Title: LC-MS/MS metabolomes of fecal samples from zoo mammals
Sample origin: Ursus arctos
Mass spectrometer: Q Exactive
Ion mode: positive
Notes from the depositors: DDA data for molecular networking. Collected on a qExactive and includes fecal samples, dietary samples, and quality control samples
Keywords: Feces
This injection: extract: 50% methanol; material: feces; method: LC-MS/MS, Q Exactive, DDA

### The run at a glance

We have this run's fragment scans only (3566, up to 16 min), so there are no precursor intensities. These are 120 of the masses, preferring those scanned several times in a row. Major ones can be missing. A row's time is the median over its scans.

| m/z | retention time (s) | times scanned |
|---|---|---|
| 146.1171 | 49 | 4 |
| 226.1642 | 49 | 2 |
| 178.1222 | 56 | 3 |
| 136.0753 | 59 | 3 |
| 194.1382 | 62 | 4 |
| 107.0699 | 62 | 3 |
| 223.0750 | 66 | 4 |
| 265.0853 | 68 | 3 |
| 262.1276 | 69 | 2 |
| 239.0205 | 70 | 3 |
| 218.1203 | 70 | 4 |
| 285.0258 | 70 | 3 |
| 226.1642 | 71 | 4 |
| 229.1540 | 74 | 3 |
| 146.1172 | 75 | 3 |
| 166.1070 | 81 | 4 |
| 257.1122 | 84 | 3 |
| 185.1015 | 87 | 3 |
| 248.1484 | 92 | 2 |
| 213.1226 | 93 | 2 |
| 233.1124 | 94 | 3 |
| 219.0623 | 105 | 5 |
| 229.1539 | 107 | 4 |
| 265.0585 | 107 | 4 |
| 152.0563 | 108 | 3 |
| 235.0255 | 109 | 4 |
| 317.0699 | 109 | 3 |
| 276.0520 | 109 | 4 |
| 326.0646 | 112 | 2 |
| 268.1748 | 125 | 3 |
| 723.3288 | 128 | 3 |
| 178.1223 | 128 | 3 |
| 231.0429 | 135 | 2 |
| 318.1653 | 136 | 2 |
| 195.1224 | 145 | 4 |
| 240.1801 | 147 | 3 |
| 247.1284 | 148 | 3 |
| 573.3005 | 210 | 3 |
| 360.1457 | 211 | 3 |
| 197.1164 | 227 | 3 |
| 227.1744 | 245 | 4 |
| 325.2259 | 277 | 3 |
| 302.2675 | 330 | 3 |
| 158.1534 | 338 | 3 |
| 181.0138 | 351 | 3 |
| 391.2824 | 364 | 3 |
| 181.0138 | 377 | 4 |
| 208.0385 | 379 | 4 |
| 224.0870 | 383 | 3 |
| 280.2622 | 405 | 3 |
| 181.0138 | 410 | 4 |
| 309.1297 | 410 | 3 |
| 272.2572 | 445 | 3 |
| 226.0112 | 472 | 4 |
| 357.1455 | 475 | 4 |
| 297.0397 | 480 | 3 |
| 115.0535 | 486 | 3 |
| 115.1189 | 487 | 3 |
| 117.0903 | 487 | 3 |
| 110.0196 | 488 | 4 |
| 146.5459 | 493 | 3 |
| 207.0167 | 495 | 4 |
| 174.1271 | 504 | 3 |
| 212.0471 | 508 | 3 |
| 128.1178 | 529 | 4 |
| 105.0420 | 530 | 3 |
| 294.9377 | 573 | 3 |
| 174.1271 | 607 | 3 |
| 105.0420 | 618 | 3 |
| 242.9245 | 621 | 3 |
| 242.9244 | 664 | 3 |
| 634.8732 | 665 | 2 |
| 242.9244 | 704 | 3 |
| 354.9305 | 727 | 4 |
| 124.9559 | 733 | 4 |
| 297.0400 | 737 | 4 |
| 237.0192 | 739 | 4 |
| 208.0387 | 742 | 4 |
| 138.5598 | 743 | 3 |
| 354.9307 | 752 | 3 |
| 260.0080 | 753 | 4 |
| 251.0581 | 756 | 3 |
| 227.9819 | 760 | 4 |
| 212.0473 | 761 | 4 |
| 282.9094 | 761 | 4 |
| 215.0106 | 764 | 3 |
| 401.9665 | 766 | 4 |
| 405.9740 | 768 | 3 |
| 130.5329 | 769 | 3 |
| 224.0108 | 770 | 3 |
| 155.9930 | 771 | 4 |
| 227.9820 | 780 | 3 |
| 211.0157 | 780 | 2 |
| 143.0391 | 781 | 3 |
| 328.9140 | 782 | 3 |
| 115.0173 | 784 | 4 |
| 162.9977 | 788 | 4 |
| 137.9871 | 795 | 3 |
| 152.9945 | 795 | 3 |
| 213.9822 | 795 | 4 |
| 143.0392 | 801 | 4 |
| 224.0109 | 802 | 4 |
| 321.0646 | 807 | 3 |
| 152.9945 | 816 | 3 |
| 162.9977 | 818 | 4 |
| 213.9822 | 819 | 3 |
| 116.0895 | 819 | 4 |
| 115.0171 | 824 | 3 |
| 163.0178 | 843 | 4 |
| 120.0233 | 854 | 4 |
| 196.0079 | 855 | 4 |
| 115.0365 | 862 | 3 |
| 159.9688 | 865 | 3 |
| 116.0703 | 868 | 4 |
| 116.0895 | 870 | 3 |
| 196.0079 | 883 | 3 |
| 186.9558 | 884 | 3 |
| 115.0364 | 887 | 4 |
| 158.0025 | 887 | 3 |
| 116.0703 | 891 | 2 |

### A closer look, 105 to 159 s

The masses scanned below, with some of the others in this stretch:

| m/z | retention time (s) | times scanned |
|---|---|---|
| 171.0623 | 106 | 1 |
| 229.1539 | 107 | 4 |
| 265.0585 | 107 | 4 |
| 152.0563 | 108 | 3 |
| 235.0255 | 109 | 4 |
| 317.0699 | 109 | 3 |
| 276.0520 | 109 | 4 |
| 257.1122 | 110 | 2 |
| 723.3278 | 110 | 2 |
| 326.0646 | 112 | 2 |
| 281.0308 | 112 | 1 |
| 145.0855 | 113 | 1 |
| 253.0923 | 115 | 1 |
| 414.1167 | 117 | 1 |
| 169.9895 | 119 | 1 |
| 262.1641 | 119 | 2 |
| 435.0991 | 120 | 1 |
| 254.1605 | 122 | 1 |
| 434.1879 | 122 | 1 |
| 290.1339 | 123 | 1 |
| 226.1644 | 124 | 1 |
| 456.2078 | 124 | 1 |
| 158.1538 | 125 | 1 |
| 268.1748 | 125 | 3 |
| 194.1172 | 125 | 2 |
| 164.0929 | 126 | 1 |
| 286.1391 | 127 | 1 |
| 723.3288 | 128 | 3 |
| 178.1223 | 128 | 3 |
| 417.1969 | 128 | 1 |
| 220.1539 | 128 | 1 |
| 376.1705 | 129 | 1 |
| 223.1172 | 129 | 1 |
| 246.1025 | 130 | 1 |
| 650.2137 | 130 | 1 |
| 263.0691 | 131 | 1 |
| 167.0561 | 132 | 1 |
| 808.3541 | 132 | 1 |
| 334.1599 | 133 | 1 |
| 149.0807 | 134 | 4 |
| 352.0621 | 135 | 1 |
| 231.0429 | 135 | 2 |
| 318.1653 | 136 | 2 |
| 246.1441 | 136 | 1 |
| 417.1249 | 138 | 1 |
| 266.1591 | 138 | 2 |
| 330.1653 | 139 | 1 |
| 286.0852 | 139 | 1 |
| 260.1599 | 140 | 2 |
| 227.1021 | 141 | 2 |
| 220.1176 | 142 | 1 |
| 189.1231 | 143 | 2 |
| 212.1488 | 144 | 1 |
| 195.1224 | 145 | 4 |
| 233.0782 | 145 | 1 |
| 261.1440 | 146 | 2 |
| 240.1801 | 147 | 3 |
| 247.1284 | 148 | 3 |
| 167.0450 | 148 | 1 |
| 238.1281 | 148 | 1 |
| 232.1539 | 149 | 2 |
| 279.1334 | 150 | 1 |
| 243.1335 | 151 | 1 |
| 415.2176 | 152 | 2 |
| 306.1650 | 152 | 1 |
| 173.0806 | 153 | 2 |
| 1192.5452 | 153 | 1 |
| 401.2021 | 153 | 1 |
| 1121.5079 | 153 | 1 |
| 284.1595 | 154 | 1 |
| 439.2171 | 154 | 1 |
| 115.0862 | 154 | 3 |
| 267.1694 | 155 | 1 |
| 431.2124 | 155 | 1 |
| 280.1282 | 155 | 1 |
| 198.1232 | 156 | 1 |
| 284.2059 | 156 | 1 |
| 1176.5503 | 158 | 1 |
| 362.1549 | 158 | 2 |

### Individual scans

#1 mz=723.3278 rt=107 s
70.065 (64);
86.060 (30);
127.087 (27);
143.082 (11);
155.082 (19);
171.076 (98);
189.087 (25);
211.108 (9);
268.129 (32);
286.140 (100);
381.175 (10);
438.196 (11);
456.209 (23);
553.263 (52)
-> Ion C31H47N8O12+, likely [M+H]+ of C31H46N8O12; structure open. Class: Carboxylic acids and derivatives.
Peaks: 70.065 C4H8N+; 86.060 C4H8NO+; 127.087 C6H11N2O+; 143.082 C6H11N2O2+; 155.082 C7H11N2O2+; 171.076 C7H11N2O3+; 189.087 C7H13N2O4+; 211.108 C10H15N2O3+; 268.129 C12H18N3O4+; 438.196 C18H32NO11+; 456.209 C19H30N5O8+
Ranked candidates for C31H46N8O12 [M+H]+: O=C(O)CNC(=O)C1CC(O)CN1C(=O)C1CCCN1C(=O)CNC(=O)C1CC(O)CN1C(=O)C1CCCN1C(=O)CNC(=O)C1CC(O)CN1 (in silico) 0.16; other 0.84

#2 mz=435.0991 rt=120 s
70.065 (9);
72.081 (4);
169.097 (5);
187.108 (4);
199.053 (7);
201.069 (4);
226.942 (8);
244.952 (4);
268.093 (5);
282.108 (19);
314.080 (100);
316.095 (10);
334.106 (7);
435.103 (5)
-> Fragments with one fitting formula: 169.097 C8H13N2O2+, 70.065 C4H8N+. Tentative formulas, best first: C15H23N4O7S2+ 0.10. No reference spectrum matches.

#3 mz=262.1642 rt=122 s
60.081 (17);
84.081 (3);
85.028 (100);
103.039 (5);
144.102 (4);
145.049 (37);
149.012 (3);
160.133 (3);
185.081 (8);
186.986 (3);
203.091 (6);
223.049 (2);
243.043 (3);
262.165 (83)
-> Level 3: CAR 5:0;O | C12H23NO5 | [M+H]+.
Peaks: 60.081 C3H10N+; 85.028 C4H5O2+ (loss of C8H19NO3); 103.039 C4H7O3+ (loss of C8H17NO2); 144.102 C7H14NO2+ (loss of C5H10O3); 145.049 C6H9O4+ (loss of C6H15NO); 185.081 C9H13O4+; 203.091 C9H15O5+ (loss of C3H9N); 262.165 precursor

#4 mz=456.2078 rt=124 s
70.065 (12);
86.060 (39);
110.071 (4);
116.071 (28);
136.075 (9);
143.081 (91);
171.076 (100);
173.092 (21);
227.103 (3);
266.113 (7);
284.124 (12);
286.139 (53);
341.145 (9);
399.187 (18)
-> Ion C19H30N5O8+, likely [M+H]+ of C19H29N5O8; structure open.
Peaks: 70.065 C4H8N+; 86.060 C4H8NO+; 116.071 C5H10NO2+; 136.075 C8H10NO+; 143.081 C6H11N2O2+; 171.076 C7H11N2O3+; 173.092 C7H13N2O3+; 266.113 C12H16N3O4+ (loss of C7H14N2O4); 284.124 C12H18N3O5+ (loss of C7H12N2O3); 286.139 C12H20N3O5+ (loss of C7H10N2O3); 341.145 C14H21N4O6+ (loss of C5H9NO2); 399.187 C17H27N4O7+ (loss of C2H3NO)
Ranked candidates for C19H29N5O8 [M+H]+: NCC(=O)N1CC(O)CC1C(=O)N1CC(O)CC1C(=O)NCC(=O)N1CCCC1C(=O)O (in silico) 0.22; other 0.78

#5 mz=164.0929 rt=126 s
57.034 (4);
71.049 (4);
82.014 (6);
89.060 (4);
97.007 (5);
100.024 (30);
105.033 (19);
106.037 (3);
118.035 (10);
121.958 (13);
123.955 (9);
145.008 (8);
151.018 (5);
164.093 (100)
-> Fragments with one fitting formula: 89.060 C4H9O2+, 71.049 C4H7O+, 57.034 C3H5O+. Formula: undetermined. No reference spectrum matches.

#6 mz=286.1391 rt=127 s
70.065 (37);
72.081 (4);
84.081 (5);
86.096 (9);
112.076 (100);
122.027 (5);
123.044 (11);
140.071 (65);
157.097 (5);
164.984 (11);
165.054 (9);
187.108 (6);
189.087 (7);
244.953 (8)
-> Ion C12H20N3O5+, likely [M+H]+ of C12H19N3O5; structure open. Class: Carboxylic acids and derivatives.
Peaks: 70.065 C4H8N+; 72.081 C4H10N+; 84.081 C5H10N+; 86.096 C5H12N+; 112.076 C6H10NO+ (loss of C6H10N2O4); 123.044 C7H7O2+ (loss of C5H13N3O3); 140.071 C7H10NO2+ (loss of C5H10N2O3); 157.097 C7H13N2O2+ (loss of C5H7NO3); 165.054 C9H9O3+ (loss of C3H11N3O2); 187.108 C8H15N2O3+ (loss of C4H5NO2); 189.087 C7H13N2O4+ (loss of C5H7NO)
Ranked candidates for C12H19N3O5 [M+H]+: CC(=O)N1CCCC1C(=O)NC(CCC(N)=O)C(=O)O (in silico) 0.15; other 0.85

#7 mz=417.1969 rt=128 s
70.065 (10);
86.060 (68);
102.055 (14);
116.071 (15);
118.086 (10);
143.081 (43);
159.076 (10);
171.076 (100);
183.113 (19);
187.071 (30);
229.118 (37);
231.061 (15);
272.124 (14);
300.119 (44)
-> Ion C17H29N4O8+, likely [M+H]+ of C17H28N4O8; structure open. Class: Carboxylic acids and derivatives.
Peaks: 70.065 C4H8N+; 86.060 C4H8NO+; 102.055 C4H8NO2+; 116.071 C5H10NO2+; 118.086 C5H12NO2+; 143.081 C6H11N2O2+; 159.076 C6H11N2O3+; 171.076 C7H11N2O3+; 183.113 C9H15N2O2+; 187.071 C7H11N2O4+; 229.118 C10H17N2O4+ (loss of C7H12N2O4); 231.061 C8H11N2O6+ (loss of C9H18N2O2); 272.124 C11H18N3O5+ (loss of C6H11NO3); 300.119 C12H18N3O6+ (loss of C5H11NO2)
Ranked candidates for C17H28N4O8 [M+H]+: CC(C)C(NC(=O)C(CCC(=O)O)NC(=O)CNC(=O)C1CC(O)CN1)C(=O)O (in silico) 0.16; other 0.84

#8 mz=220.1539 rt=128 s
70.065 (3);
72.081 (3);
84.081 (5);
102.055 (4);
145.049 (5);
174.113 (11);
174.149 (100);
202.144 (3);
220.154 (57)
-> Ion C10H22NO4+, likely [M+H]+ of C10H21NO4; structure open. Class: Carboxylic acids and derivatives.
Peaks: 84.081 C5H10N+ (loss of C5H12O4); 102.055 C4H8NO2+ (loss of C6H14O2); 174.113 C8H16NO3+ (loss of C2H6O); 174.149 C9H20NO2+ (loss of CH2O2); 220.154 precursor

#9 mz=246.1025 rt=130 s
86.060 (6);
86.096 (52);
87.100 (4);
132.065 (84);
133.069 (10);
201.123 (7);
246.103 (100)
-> Formula: undetermined. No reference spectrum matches.

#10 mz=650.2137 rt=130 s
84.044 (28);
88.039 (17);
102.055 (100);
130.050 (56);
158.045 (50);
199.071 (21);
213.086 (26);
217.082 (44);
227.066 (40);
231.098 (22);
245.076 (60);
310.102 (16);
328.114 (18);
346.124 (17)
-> Ion C24H36N5O16+, likely [M+H]+ of C24H35N5O16; structure open.
Peaks: 84.044 C4H6NO+; 88.039 C3H6NO2+; 102.055 C4H8NO2+; 130.050 C5H8NO3+; 158.045 C6H8NO4+; 199.071 C8H11N2O4+; 213.086 C9H13N2O4+; 217.082 C8H13N2O5+; 227.066 C9H11N2O5+; 231.098 C9H15N2O5+; 245.076 C9H13N2O6+; 310.102 C13H16N3O6+; 328.114 C13H18N3O7+; 346.124 C13H20N3O8+
Ranked candidates for C24H35N5O16 [M+H]+: CC(=O)NC(CC(=O)O)C(=O)NC(CCC(=O)O)C(=O)NC(CC(=O)O)C(=O)NC(CCC(=O)O)C(=O)NC(C(=O)O)C(C)O (in silico) 0.19; other 0.81

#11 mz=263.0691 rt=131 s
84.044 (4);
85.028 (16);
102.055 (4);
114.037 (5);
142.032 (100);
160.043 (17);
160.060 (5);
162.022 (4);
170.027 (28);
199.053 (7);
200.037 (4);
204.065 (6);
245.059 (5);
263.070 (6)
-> The ion is C9H15N2O5S+. Class: Carboxylic acids and derivatives.
Peaks: 85.028 C4H5O2+ (loss of C5H10N2O3S); 102.055 C4H8NO2+ (loss of C5H7NO3S); 114.037 C5H8NS+ (loss of C4H7NO5); 142.032 C6H8NOS+ (loss of C3H7NO4); 160.043 C6H10NO2S+ (loss of C3H5NO3); 160.060 C6H10NO4+ (loss of C3H5NOS); 170.027 C7H8NO2S+ (loss of C2H7NO3); 199.053 C8H11N2O2S+ (loss of CH2O2 + H2O); 245.059 C9H13N2O4S+ (loss of H2O); 263.070 precursor
Ranked candidates for C9H16N2O6S [M+H-H2O]+: O=C(O)CCC(O)NC(CS)C(=O)NCC(=O)O (in silico) 0.16; other 0.84

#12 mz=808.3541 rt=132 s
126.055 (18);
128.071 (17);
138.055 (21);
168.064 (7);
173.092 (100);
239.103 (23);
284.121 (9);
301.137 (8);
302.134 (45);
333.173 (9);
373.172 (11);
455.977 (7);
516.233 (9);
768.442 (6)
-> [M+H]+ of C32H53N7O17; a weak lead is CC(=O)NC1C(O)OC(CO)C(O)C1OC(C)C(=O)NC(C)C(=O)NC(CCC(=O)NC(CCCC(N)C(=O)O)C(=O)NC(C)C(=O)NC(C)C(=O)O)C(=O)O or something close to it.
Peaks: 126.055 C6H8NO2+; 128.071 C6H10NO2+; 138.055 C7H8NO2+; 173.092 C7H13N2O3+; 302.134 C12H20N3O6+; 333.173 C8H25N6O8+; 373.172 C15H25N4O7+

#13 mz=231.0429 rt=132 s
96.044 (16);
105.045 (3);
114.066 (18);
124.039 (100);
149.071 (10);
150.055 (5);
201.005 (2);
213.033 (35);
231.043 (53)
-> Ion C8H11N2O4S+, likely [M+H]+ of C8H10N2O4S; structure open.
Peaks: 96.044 C5H6NO+ (loss of C3H5NO3S); 124.039 C6H6NO2+ (loss of C2H5NO2S); 149.071 C8H9N2O+ (loss of H2O3S); 150.055 C8H8NO2+ (loss of H3NO2S); 213.033 C8H9N2O3S+ (loss of H2O); 231.043 precursor
Ranked candidates for C8H10N2O4S [M+H]+: O=C(NCCS(=O)(=O)O)c1ccccn1 (in silico) 0.22; other 0.78

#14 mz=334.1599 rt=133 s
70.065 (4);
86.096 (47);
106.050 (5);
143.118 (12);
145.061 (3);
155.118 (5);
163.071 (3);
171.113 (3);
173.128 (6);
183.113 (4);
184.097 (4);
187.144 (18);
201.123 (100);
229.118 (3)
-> Ion C13H24N3O7+, likely [M+H]+ of C13H23N3O7; structure open.
Peaks: 86.096 C5H12N+; 106.050 C3H8NO3+; 143.118 C7H15N2O+ (loss of C6H9NO6); 155.118 C8H15N2O+ (loss of C5H9NO6); 173.128 C8H17N2O2+ (loss of C5H7NO5); 187.144 C9H19N2O2+ (loss of C4H5NO5); 201.123 C9H17N2O3+ (loss of C4H7NO4)

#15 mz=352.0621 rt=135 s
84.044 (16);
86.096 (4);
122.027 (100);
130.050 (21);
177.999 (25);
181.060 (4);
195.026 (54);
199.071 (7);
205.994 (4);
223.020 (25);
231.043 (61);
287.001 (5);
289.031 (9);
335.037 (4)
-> The ion is C11H18N3O6S2+. Class: Carboxylic acids and derivatives.
Peaks: 84.044 C4H6NO+; 86.096 C5H12N+; 122.027 C3H8NO2S+; 130.050 C5H8NO3+; 177.999 C5H8NO2S2+ (loss of C6H10N2O4); 181.060 C8H9N2O3+ (loss of C3H9NO3S2); 195.026 C5H11N2O2S2+ (loss of C6H7NO4); 199.071 C8H11N2O4+ (loss of C3H7NO2S2); 205.994 C6H8NO3S2+ (loss of C5H10N2O3); 223.020 C6H11N2O3S2+ (loss of C5H7NO3); 231.043 C8H11N2O4S+ (loss of C3H7NO2S); 289.031 C10H13N2O4S2+ (loss of CH5NO2); 335.037 C11H15N2O6S2+ (loss of NH3)
Ranked candidates: NC(CCC(=O)NC(CSSCC(N)C(=O)O)C(=O)O)C(=O)O as [M+H-H2O]+ 0.19; NC(CCC(=O)NC1CSSCC(C(=O)O)NC1=O)C(=O)O as [M+H]+ 0.08; other 0.73

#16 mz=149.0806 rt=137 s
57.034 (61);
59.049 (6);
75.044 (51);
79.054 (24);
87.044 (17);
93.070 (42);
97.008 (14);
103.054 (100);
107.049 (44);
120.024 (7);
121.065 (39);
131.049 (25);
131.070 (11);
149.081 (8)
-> Tentative composition C6H13O4+. Much of the strong signal is not assigned to this ion.

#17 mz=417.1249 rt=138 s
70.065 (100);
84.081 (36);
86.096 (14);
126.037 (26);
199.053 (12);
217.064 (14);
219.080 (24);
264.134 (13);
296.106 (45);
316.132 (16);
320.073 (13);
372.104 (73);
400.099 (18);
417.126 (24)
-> Ion C16H25N4O5S2+, likely [M+H]+ of C16H24N4O5S2; structure open.
Peaks: 70.065 C4H8N+; 84.081 C5H10N+; 86.096 C5H12N+; 126.037 C6H8NS+; 199.053 C8H11N2O2S+; 264.134 C13H18N3O3+ (loss of C3H7NO2S2); 296.106 C13H18N3O3S+ (loss of C3H7NO2S); 316.132 C13H22N3O4S+ (loss of C3H3NOS); 320.073 C11H18N3O4S2+ (loss of C5H7NO); 372.104 C15H22N3O4S2+ (loss of CH3NO); 400.099 C16H22N3O5S2+ (loss of NH3); 417.126 precursor
Ranked candidates for C16H24N4O5S2 [M+H]+: NC1CSSCC(C(=O)O)NC(=O)C2CCCN2C(=O)C2CCCN2C1=O (in silico) 0.12; other 0.88

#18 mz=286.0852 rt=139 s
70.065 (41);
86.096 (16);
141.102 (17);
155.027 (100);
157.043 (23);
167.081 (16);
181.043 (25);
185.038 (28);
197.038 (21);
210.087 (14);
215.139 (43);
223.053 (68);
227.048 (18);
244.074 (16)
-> Mass differences fit C5H7NO3 to 157.043. Fragments with one fitting formula: 167.081 C8H11N2O2+, 141.102 C7H13N2O+, 86.096 C5H12N+, 70.065 C4H8N+. Commonly read as 86.096 (leucine or isoleucine immonium), 70.065 (proline immonium), though other structures fit. Formula: undetermined. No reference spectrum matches.

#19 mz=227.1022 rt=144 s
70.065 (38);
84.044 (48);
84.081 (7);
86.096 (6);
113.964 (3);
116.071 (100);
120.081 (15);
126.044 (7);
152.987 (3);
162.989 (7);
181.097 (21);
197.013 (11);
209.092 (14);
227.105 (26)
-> Level 3: C10H14N2O4 | [M+H]+ | PyroGlu-Pro or isomer | O=C1CCC(C(=O)N2CCCC2C(=O)O)N1. (Organic acids and derivatives / Carboxylic acids and derivatives).
Peaks: 70.065 C4H8N+ (loss of C6H7NO4); 84.044 C4H6NO+ (loss of C6H9NO3); 84.081 C5H10N+ (loss of C5H5NO4); 116.071 C5H10NO2+ (loss of C5H5NO2); 181.097 C9H13N2O2+ (loss of CH2O2); 209.092 C10H13N2O3+ (loss of H2O); 227.105 precursor

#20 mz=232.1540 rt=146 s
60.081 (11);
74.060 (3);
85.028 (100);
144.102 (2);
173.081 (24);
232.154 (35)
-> Lipid: CAR 4:0 (C11H21NO4, [M+H]+).
Peaks: 60.081 C3H10N+ (loss of C8H12O4); 85.028 C4H5O2+ (loss of C7H17NO2); 173.081 C8H13O4+ (loss of C3H9N); 232.154 precursor

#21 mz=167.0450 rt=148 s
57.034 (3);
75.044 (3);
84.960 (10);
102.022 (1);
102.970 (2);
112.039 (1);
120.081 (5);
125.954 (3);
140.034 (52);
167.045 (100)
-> Ion C7H7N2O3+, likely [M+H]+ of C7H6N2O3; structure open. Class: Pyridines and derivatives.
Peaks: 57.034 C3H5O+ (loss of C4H2N2O2); 140.034 C6H6NO3+ (loss of HCN); 167.045 precursor
Ranked candidates for C7H6N2O3 [M+H]+: 6-carbamoylpyridine-2-carboxylic acid, NC(=O)c1cccc(C(=O)O)n1 0.12; 2-carbamoylpyridine-4-carboxylic acid, NC(=O)c1cc(C(=O)O)ccn1 0.08; other 0.80

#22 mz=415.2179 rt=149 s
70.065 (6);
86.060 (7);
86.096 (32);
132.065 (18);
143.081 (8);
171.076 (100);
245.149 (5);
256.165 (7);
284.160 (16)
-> Ion C18H31N4O7+, likely [M+H]+ of C18H30N4O7; structure open. Class: Carboxylic acids and derivatives.
Peaks: 70.065 C4H8N+; 86.060 C4H8NO+; 86.096 C5H12N+; 132.065 C5H10NO3+; 143.081 C6H11N2O2+; 171.076 C7H11N2O3+; 245.149 C11H21N2O4+ (loss of C7H10N2O3); 256.165 C12H22N3O3+ (loss of C6H9NO4); 284.160 C13H22N3O4+ (loss of C5H9NO3)
Ranked candidates for C18H30N4O7 [M+H]+: CC(C)CC(NC(=O)CNC(=O)C1CC(O)CN1)C(=O)N1CC(O)CC1C(=O)O (in silico) 0.07; CC(=O)NC(C)C(=O)NCC(=O)NC(CC(C)C)C(=O)N1CC(O)CC1C(=O)O (in silico) 0.03; other 0.90

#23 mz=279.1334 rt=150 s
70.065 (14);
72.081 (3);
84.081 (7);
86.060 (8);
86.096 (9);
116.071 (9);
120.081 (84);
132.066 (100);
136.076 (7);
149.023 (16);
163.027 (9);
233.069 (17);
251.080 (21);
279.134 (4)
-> [M+H]+ of C14H18N2O4; a weak lead is NC(Cc1ccccc1)C(=O)N1CC(O)CC1C(=O)O or something close to it. Class: Carboxylic acids and derivatives.
Peaks: 70.065 C4H8N+; 84.081 C5H10N+ (loss of C9H9NO4); 86.060 C4H8NO+ (loss of C10H11NO3); 86.096 C5H12N+ (loss of C9H7NO4); 116.071 C5H10NO2+ (loss of C9H9NO2); 120.081 C8H10N+ (loss of C6H9NO4); 132.066 C5H10NO3+ (loss of C9H9NO); 136.076 C8H10NO+ (loss of C6H9NO3); 149.023 C8H5O3+ (loss of C6H14N2O); 279.134 precursor

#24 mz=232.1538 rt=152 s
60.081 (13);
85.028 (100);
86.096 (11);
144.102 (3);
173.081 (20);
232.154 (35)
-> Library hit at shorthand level: CAR 4:0 | C11H22NO4 | [M]+. (acylcarnitine).
Peaks: 60.081 C3H10N+ (loss of C8H12O4); 85.028 C4H5O2+ (loss of C7H17NO2); 144.102 C7H14NO2+ (loss of C4H8O2); 173.081 C8H13O4+ (loss of C3H9N); 232.154 precursor

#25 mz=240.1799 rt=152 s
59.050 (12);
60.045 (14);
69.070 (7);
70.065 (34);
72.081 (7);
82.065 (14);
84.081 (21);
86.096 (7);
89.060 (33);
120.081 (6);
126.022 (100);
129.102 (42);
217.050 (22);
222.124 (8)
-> The ion is C10H26NO5+. A better scan would help confirm this. Much of the strong signal is not assigned to this ion.

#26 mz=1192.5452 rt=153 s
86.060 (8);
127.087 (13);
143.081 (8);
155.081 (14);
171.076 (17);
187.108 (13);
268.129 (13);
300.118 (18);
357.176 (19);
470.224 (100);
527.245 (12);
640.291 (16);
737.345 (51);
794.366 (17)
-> Fragments with one fitting formula: 171.076 C7H11N2O3+, 155.081 C7H11N2O2+, 143.081 C6H11N2O2+, 127.087 C6H11N2O+, 86.060 C4H8NO+. Formula: undetermined. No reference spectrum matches.

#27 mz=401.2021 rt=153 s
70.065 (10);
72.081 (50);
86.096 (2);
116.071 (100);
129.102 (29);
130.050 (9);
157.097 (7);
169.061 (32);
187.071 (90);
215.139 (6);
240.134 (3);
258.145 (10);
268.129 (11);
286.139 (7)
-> Ion C17H29N4O7+, likely [M+H]+ of C17H28N4O7; structure open.
Peaks: 70.065 C4H8N+; 72.081 C4H10N+; 116.071 C5H10NO2+; 129.102 C6H13N2O+; 130.050 C5H8NO3+; 157.097 C7H13N2O2+; 169.061 C7H9N2O3+; 187.071 C7H11N2O4+; 215.139 C10H19N2O3+ (loss of C7H10N2O4); 258.145 C11H20N3O4+ (loss of C6H9NO3); 268.129 C12H18N3O4+ (loss of C5H11NO3); 286.139 C12H20N3O5+ (loss of C5H9NO2)
Ranked candidates for C17H28N4O7 [M+H]+: CC(C)C(NC(=O)CNC(=O)C(N)CCC(=O)O)C(=O)N1CCCC1C(=O)O (in silico) 0.16; other 0.84

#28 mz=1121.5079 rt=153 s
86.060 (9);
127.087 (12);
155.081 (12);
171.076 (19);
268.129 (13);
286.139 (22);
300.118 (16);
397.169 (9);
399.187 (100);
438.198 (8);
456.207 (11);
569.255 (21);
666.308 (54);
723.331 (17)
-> Fragments with one fitting formula: 171.076 C7H11N2O3+, 155.081 C7H11N2O2+, 127.087 C6H11N2O+, 86.060 C4H8NO+. Formula: undetermined. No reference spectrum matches.

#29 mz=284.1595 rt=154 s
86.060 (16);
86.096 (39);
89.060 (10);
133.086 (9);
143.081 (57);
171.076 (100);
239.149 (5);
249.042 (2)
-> Tentative composition C13H22N3O4+. Another ion of the same compound would help confirm this.
Peaks: 86.060 C4H8NO+ (loss of C9H14N2O3); 86.096 C5H12N+ (loss of C8H10N2O4); 89.060 C4H9O2+ (loss of C9H13N3O2); 133.086 C6H13O3+ (loss of C7H9N3O); 143.081 C6H11N2O2+ (loss of C7H11NO2); 171.076 C7H11N2O3+ (loss of C6H11NO)

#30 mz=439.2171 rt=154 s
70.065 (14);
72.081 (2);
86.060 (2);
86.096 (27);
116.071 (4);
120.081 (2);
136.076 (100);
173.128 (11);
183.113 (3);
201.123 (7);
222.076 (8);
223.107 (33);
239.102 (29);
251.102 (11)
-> Ion C20H31N4O7+, likely [M+H]+ of C20H30N4O7; structure open. Class: Polypeptides.
Peaks: 70.065 C4H8N+; 86.096 C5H12N+; 116.071 C5H10NO2+; 136.076 C8H10NO+; 173.128 C8H17N2O2+; 201.123 C9H17N2O3+; 222.076 C11H12NO4+; 223.107 C11H15N2O3+; 239.102 C11H15N2O4+; 251.102 C12H15N2O4+ (loss of C8H16N2O3)
Ranked candidates for C20H30N4O7 [M+H]+: CC(C)CC(N)C(=O)NC(CO)C(=O)NC(Cc1ccc(O)cc1)C(=O)NCC(=O)O (in silico) 0.11; CCC(C)C(N)C(=O)NC(CO)C(=O)NC(Cc1ccc(O)cc1)C(=O)NCC(=O)O (in silico) 0.06; other 0.83

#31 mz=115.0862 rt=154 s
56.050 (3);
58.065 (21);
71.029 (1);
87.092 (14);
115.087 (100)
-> Tentatively 1,3-Dimethyl-2-imidazolidinone, CN1CCN(C)C1=O (C5H10N2O, [M+H]+).
Peaks: 56.050 C3H6N+ (loss of C2H5NO); 58.065 C3H8N+ (loss of C2H3NO); 87.092 C4H11N2+ (loss of CO); 115.087 precursor
Ranked candidates for C5H10N2O [M+H]+: 1,3-Dimethyl-2-imidazolidinone, CN1CCN(C)C1=O 0.68; 1-methylpiperazin-2-one, CN1CCNCC1=O 0.07; other 0.25

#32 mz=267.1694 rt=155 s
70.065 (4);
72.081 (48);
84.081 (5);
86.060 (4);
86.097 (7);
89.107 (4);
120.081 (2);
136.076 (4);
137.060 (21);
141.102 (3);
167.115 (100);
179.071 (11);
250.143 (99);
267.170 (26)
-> The ion is C14H23N2O3+. Class: Phenols.
Peaks: 70.065 C4H8N+ (loss of C10H15NO3); 72.081 C4H10N+ (loss of C10H13NO3); 84.081 C5H10N+ (loss of C9H13NO3); 86.060 C4H8NO+ (loss of C10H15NO2); 86.097 C5H12N+ (loss of C9H11NO3); 89.107 C4H13N2+ (loss of C10H10O3); 136.076 C8H10NO+ (loss of C6H13NO2); 137.060 C8H9O2+ (loss of C6H14N2O); 179.071 C10H11O3+ (loss of C4H12N2); 250.143 C14H20NO3+ (loss of NH3); 267.170 precursor

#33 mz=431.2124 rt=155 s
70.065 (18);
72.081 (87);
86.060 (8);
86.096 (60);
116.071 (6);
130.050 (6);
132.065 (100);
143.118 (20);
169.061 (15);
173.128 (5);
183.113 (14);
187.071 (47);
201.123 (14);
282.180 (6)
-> Ion C18H31N4O8+, likely [M+H]+ of C18H30N4O8; structure open. Class: Carboxylic acids and derivatives.
Peaks: 70.065 C4H8N+; 72.081 C4H10N+; 86.060 C4H8NO+; 86.096 C5H12N+; 116.071 C5H10NO2+; 130.050 C5H8NO3+; 132.065 C5H10NO3+; 143.118 C7H15N2O+; 169.061 C7H9N2O3+; 173.128 C8H17N2O2+; 183.113 C9H15N2O2+; 187.071 C7H11N2O4+; 201.123 C9H17N2O3+; 282.180 C14H24N3O3+ (loss of C4H7NO5)

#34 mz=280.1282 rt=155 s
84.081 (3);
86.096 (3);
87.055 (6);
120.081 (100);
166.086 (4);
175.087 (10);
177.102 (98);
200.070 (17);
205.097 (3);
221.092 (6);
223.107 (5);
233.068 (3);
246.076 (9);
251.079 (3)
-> [M+H]+ of C13H17N3O4; a weak lead is asparaginyl-phenylalanine, NC(=O)CC(N)C(=O)NC(Cc1ccccc1)C(=O)O or something close to it. Class: Carboxylic acids and derivatives.
Peaks: 87.055 C3H7N2O+ (loss of C10H11NO3); 120.081 C8H10N+ (loss of C5H8N2O4); 166.086 C9H12NO2+ (loss of C4H6N2O2); 175.087 C10H11N2O+ (loss of C3H7NO3); 177.102 C10H13N2O+ (loss of C3H5NO3); 200.070 C12H10NO2+; 221.092 C11H13N2O3+ (loss of C2H5NO); 223.107 C11H15N2O3+ (loss of C2H3NO)

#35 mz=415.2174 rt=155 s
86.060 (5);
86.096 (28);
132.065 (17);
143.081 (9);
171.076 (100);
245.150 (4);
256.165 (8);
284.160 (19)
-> Ion C18H31N4O7+, likely [M+H]+ of C18H30N4O7; structure open. Class: Carboxylic acids and derivatives.
Peaks: 86.060 C4H8NO+; 86.096 C5H12N+; 132.065 C5H10NO3+; 143.081 C6H11N2O2+; 171.076 C7H11N2O3+; 256.165 C12H22N3O3+ (loss of C6H9NO4); 284.160 C13H22N3O4+ (loss of C5H9NO3)
Ranked candidates for C18H30N4O7 [M+H]+: CC(C)CC(NC(=O)CNC(=O)C1CC(O)CN1)C(=O)N1CC(O)CC1C(=O)O (in silico) 0.07; CC(=O)NC(C)C(=O)NCC(=O)NC(CC(C)C)C(=O)N1CC(O)CC1C(=O)O (in silico) 0.03; other 0.90

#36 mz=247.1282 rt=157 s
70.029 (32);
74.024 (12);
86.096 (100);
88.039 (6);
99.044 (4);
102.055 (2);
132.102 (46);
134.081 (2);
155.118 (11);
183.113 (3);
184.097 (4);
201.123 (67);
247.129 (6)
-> The ion is C10H19N2O5+.
Peaks: 70.029 C3H4NO+ (loss of C7H15NO4); 74.024 C2H4NO2+ (loss of C8H15NO3); 86.096 C5H12N+ (loss of C5H7NO5); 88.039 C3H6NO2+ (loss of C7H13NO3); 99.044 C5H7O2+ (loss of C5H12N2O3); 132.102 C6H14NO2+ (loss of C4H5NO3); 155.118 C8H15N2O+ (loss of C2H4O4); 184.097 C9H14NO3+ (loss of CH5NO2); 201.123 C9H17N2O3+ (loss of CH2O2); 247.129 precursor

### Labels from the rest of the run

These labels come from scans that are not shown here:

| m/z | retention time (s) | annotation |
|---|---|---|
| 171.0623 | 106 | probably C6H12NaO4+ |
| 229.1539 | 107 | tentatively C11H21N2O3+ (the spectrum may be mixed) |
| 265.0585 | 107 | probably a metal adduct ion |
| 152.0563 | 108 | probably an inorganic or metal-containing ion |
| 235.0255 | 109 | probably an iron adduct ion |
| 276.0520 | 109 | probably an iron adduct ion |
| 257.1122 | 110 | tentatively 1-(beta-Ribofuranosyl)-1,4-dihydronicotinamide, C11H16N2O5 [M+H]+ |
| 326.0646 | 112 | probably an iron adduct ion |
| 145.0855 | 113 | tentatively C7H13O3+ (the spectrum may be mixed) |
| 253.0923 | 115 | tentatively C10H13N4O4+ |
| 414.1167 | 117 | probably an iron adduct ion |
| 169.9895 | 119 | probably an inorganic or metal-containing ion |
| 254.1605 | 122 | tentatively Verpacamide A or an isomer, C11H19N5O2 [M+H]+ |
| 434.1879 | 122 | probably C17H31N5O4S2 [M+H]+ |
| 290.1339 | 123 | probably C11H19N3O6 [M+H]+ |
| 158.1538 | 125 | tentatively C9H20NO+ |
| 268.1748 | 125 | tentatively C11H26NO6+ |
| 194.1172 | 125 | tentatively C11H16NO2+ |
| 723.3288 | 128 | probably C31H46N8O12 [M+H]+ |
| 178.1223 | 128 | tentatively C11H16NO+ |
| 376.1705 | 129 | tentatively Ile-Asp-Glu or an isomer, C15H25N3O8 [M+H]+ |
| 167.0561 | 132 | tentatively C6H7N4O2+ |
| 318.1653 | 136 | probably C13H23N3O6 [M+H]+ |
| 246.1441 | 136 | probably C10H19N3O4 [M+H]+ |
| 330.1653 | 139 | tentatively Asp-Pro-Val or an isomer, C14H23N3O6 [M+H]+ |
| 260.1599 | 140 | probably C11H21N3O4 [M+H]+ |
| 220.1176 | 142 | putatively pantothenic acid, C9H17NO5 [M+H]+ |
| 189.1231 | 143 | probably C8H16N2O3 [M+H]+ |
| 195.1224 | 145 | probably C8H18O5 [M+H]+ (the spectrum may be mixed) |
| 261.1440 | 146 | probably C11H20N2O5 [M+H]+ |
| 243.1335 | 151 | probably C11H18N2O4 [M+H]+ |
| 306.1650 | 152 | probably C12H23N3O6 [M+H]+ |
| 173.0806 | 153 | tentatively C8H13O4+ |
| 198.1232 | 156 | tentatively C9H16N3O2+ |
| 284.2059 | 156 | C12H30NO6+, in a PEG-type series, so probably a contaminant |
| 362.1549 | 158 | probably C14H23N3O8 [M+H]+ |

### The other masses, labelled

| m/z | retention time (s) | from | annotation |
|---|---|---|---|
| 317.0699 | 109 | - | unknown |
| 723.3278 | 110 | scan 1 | probably C31H46N8O12 [M+H]+ |
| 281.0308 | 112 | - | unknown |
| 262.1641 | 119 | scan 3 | CAR 5:0;O, C12H23NO5 [M+H]+ |
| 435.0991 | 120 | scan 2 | unknown |
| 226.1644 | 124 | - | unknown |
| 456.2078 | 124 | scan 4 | probably C19H29N5O8 [M+H]+ |
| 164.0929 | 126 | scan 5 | unknown |
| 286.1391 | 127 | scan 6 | probably C12H19N3O5 [M+H]+ |
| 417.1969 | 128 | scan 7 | probably C17H28N4O8 [M+H]+ |
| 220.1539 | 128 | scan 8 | probably C10H21NO4 [M+H]+ |
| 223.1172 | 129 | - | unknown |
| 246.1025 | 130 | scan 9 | unknown |
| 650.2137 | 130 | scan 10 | probably C24H35N5O16 [M+H]+ |
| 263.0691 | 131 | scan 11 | C9H15N2O5S+ |
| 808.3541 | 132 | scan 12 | tentatively CC(=O)NC1C(O)OC(CO)C(O)C1OC(C)C(=O)NC(C)C(=O)NC(CCC(=O)NC(CCCC(N)C(=O)O)C(=O)NC(C)C(=O)NC(C)C(=O)O)C(=O)O or an isomer, C32H53N7O17 [M+H]+ |
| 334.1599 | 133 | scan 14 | probably C13H23N3O7 [M+H]+ |
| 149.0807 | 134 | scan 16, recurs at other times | tentatively C6H13O4+ (the spectrum may be mixed) (perhaps background, or a peak's tail) |
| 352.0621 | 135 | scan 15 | C11H18N3O6S2+ |
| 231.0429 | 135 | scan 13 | probably C8H10N2O4S [M+H]+ |
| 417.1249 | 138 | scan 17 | probably C16H24N4O5S2 [M+H]+ |
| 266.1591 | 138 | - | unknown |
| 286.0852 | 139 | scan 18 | unknown |
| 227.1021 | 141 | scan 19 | tentatively PyroGlu-Pro or an isomer, C10H14N2O4 [M+H]+ |
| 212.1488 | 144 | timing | probably [M+NH4]+ of the molecule that gives 195.1224 (C8H18O5) |
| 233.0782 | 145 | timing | probably [M+K]+ of the molecule that gives 195.1224 (C8H18O5) |
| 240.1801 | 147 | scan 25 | probably C10H26NO5+ (the spectrum may be mixed), in a PEG-type series, so probably a contaminant |
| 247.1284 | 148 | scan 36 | C10H19N2O5+ |
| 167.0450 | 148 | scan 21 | probably C7H6N2O3 [M+H]+ |
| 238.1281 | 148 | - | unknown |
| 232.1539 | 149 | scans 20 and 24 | CAR 4:0, C11H21NO4 [M+H]+ |
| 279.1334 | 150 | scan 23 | tentatively NC(Cc1ccccc1)C(=O)N1CC(O)CC1C(=O)O or an isomer, C14H18N2O4 [M+H]+ |
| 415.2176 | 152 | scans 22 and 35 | probably C18H30N4O7 [M+H]+ |
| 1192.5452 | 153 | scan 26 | unknown |
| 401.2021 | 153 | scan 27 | probably C17H28N4O7 [M+H]+ |
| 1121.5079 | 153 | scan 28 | unknown |
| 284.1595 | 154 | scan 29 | tentatively C13H22N3O4+ |
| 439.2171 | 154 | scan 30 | probably C20H30N4O7 [M+H]+ |
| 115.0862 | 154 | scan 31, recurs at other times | tentatively 1,3-Dimethyl-2-imidazolidinone, C5H10N2O [M+H]+ (perhaps background, or a peak's tail) |
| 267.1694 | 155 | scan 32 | C14H23N2O3+ |
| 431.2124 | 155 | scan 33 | probably C18H30N4O8 [M+H]+ |
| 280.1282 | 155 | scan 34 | tentatively asparaginyl-phenylalanine or an isomer, C13H17N3O4 [M+H]+ |
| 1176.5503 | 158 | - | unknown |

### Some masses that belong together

- At 145 s, 3 masses probably come from one molecule, C8H18O5: 195.1224 [M+H]+, 212.1488 [M+NH4]+ and 233.0782 [M+K]+.